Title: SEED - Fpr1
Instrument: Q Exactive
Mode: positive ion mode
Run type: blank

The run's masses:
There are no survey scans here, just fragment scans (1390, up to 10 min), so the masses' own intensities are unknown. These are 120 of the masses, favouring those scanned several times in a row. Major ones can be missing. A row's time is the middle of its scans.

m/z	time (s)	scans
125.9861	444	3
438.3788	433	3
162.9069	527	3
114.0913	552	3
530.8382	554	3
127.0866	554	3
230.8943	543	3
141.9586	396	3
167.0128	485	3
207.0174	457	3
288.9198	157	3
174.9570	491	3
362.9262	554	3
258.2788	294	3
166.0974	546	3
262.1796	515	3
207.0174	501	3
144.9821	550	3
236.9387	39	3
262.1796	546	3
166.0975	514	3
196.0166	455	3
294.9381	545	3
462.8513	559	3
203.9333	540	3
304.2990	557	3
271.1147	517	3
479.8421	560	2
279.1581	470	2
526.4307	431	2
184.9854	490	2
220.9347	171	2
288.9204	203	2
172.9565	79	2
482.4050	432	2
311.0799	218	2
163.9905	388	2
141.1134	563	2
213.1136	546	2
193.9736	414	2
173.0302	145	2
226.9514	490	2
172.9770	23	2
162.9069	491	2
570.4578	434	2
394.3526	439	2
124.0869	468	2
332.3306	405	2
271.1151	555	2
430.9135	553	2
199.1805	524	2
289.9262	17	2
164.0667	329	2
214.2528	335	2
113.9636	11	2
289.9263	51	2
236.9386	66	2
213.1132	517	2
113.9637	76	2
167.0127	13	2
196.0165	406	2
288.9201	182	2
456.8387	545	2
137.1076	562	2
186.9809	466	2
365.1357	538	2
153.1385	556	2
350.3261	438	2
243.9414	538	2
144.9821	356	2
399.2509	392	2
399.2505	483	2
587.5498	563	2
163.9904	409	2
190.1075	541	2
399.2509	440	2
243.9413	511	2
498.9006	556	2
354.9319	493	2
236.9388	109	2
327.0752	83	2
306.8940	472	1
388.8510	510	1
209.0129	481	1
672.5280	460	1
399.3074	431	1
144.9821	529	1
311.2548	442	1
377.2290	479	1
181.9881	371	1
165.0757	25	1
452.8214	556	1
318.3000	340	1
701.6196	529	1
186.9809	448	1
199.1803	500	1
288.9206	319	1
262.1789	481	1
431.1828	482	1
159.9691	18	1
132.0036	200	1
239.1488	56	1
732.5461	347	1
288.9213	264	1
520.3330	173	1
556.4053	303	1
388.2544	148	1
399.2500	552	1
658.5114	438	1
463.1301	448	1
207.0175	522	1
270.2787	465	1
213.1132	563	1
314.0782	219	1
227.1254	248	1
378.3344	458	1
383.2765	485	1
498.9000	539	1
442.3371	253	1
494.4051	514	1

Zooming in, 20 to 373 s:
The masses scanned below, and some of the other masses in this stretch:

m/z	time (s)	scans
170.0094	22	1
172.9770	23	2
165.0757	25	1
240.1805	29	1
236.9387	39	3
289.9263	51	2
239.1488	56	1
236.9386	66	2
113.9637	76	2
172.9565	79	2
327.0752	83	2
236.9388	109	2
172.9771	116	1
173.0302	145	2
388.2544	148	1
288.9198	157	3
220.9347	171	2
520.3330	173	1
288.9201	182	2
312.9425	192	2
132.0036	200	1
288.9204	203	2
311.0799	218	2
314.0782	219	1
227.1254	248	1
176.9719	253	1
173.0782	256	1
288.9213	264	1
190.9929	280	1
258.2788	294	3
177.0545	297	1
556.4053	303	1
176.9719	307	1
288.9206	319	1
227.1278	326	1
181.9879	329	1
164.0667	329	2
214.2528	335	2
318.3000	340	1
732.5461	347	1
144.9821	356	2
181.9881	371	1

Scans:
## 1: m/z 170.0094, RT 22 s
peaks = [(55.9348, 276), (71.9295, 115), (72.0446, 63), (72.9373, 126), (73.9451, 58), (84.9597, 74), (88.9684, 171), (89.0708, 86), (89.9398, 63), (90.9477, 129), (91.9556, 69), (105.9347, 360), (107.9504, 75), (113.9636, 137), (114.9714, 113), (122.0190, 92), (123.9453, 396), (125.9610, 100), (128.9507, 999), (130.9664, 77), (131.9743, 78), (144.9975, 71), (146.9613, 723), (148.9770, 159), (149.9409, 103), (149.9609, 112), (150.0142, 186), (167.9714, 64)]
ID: Reads as inorganic or metal-containing ion. (p = 0.80)

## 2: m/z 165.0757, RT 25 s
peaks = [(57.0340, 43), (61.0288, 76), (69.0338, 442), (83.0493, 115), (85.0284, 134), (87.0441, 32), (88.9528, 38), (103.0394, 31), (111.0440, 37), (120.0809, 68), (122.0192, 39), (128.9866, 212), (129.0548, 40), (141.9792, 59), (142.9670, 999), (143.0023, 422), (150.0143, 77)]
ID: C6H13O5+; most likely C6H12O5 as [M+H]+. No structure assigned. Some main peaks are unassigned, so the spectrum may be mixed.

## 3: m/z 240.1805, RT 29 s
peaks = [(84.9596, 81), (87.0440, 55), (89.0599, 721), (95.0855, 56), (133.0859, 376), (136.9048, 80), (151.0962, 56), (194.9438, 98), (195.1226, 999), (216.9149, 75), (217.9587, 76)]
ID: C10H26NO5+; most likely C10H22O5 as [M+NH4]+. No structure assigned. (p = 0.75).
Ranked candidates for C10H22O5 [M+NH4]+:
- 3,6,9,12-Tetraoxatetradecan-1-ol, CCOCCOCCOCCOCCO (0.48)
- not listed (0.52)
Peak formulas, by exact mass:
- 87.0440: C4H7O2+
- 89.0599: C4H9O2+
- 95.0855: C7H11+
- 151.0962: C6H15O4+ (loss of C4H11NO)
- 195.1226: C8H19O5+ (loss of C2H7N)

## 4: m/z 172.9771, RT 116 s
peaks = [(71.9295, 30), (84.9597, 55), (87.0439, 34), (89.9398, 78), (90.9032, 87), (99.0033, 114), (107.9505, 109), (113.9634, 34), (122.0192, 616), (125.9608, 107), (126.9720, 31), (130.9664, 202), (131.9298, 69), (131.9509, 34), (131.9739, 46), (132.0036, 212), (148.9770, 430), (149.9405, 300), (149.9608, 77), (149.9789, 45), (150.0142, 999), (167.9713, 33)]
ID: Reads as inorganic or metal-containing ion. (p = 0.80)

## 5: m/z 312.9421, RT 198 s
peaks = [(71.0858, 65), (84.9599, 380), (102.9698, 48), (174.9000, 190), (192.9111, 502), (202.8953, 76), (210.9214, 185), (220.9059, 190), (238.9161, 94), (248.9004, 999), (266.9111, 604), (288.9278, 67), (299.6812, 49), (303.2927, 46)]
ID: Reads as inorganic or metal-containing ion. (p = 0.80)

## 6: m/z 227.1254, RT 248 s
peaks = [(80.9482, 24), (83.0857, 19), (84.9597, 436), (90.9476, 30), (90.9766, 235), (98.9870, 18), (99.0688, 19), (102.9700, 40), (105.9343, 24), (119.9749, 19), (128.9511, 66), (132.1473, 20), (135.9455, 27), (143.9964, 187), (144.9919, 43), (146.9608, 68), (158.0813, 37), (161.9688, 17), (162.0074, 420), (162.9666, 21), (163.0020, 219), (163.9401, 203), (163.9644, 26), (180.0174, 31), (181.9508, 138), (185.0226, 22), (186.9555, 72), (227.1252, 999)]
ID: Best ion formula, uncertain: C10H20NaO4+. The call may need more than this one scan. Some main peaks are unassigned, so the spectrum may be mixed.

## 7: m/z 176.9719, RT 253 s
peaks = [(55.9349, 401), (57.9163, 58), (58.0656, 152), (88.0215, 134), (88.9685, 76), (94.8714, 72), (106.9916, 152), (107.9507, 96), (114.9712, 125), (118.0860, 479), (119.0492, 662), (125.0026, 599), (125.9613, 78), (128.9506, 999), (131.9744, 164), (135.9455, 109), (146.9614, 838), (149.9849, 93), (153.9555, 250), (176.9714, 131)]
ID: Likely iron adduct ion: FeC3H7NO4+. (p = 0.92)

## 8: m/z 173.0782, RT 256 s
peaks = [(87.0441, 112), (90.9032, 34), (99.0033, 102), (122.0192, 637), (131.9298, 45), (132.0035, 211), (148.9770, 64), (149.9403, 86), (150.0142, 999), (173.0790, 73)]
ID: Best ion formula, uncertain: C6H14NaO4+. The call may need more than this one scan. Some main peaks are unassigned, so the spectrum may be mixed.

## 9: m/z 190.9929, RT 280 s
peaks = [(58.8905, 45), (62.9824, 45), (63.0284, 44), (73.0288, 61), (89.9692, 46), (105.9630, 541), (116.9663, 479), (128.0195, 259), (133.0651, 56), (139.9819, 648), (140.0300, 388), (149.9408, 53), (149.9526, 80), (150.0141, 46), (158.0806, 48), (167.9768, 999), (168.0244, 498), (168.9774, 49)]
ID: Reads as inorganic or metal-containing ion. (p = 0.80)

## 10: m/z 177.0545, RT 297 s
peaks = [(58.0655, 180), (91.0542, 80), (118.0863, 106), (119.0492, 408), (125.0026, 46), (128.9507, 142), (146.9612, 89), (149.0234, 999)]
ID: Best ion formula, uncertain: C10H9O3+. The call may need more than this one scan. (p = 0.83).
Ranked candidates for C10H10O4 [M+H-H2O]+:
- Monoethyl phthalate, CCOC(=O)c1ccccc1C(=O)O (0.21)
- not listed (0.79)
Peak formulas, by exact mass:
- 91.0542: C7H7+ (loss of C3H2O3)
- 119.0492: C8H7O+ (loss of C2H2O2)
- 149.0234: C8H5O3+ (loss of C2H4)

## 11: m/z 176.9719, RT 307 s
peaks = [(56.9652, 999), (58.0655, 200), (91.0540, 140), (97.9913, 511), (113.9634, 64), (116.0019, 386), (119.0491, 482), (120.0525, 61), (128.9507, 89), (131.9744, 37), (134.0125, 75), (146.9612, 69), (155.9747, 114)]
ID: No annotation.

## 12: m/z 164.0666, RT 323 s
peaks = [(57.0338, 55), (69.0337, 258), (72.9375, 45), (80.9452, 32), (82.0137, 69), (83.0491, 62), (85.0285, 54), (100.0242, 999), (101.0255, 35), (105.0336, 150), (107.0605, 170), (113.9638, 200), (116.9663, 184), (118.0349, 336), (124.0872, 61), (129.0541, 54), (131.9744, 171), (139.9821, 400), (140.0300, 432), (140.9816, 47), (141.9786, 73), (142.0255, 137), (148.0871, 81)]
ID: Unknown.

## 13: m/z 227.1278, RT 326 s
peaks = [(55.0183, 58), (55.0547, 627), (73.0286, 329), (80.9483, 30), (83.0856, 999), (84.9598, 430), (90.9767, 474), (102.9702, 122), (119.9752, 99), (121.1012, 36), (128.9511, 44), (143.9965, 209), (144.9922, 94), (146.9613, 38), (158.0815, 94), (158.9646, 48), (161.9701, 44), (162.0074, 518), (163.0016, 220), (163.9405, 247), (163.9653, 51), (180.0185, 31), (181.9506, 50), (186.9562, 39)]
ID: [M+H]+ of C12H18O4; a weak lead is 1,6-Bis(acryloyloxy)hexane, C=CC(=O)OCCCCCCOC(=O)C=C or something close to it. Some main peaks are unassigned, so the spectrum may be mixed.

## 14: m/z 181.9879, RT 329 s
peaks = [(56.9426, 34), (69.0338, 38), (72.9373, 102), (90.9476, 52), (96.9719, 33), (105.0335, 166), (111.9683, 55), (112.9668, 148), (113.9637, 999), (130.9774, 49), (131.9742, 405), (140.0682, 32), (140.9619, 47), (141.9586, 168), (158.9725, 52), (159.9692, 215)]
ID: Reads as inorganic or metal-containing ion. (p = 0.80)

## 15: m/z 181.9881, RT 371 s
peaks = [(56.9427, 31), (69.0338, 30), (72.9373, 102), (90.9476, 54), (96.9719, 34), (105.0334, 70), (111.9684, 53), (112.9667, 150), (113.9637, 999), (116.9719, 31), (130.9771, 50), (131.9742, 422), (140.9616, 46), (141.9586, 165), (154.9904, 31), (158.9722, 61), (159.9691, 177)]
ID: Reads as inorganic or metal-containing ion. (p = 0.80)

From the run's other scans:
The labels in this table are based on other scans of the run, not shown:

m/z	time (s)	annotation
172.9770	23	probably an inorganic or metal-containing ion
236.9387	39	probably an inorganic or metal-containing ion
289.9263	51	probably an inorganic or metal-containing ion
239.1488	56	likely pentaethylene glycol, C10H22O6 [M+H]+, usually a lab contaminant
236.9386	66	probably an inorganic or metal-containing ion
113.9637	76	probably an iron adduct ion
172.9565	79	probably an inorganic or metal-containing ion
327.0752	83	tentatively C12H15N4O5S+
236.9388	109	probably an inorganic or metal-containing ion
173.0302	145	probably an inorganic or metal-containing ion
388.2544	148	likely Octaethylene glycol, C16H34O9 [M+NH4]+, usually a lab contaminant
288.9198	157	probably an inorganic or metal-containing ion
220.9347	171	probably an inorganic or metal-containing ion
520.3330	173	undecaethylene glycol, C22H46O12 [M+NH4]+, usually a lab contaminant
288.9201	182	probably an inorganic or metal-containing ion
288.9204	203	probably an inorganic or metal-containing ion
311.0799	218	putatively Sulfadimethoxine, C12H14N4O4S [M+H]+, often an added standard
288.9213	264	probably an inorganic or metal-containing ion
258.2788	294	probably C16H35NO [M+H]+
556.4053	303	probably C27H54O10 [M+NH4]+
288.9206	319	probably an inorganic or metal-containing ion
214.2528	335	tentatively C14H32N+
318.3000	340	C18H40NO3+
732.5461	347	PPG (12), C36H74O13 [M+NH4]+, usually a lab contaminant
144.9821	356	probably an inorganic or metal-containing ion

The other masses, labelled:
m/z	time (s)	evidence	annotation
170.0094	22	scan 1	probably an inorganic or metal-containing ion
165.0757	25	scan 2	probably C6H12O5 [M+H]+ (the spectrum may be mixed)
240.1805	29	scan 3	probably C10H22O5 [M+NH4]+
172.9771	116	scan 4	probably an inorganic or metal-containing ion
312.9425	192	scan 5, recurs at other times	probably an inorganic or metal-containing ion (perhaps background, or a peak's tail)
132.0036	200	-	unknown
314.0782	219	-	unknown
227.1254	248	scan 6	tentatively C10H20NaO4+ (the spectrum may be mixed)
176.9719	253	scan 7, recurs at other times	probably an iron adduct ion (perhaps background, or a peak's tail)
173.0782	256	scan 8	tentatively C6H14NaO4+ (the spectrum may be mixed)
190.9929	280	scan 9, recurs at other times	probably an inorganic or metal-containing ion (perhaps background, or a peak's tail)
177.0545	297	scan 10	tentatively C10H9O3+
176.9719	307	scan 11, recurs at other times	unknown (perhaps background, or a peak's tail)
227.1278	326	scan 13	tentatively 1,6-Bis(acryloyloxy)hexane or an isomer, C12H18O4 [M+H]+ (the spectrum may be mixed), usually a lab contaminant
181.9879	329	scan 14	probably an inorganic or metal-containing ion
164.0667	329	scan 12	unknown
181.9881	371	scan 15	probably an inorganic or metal-containing ion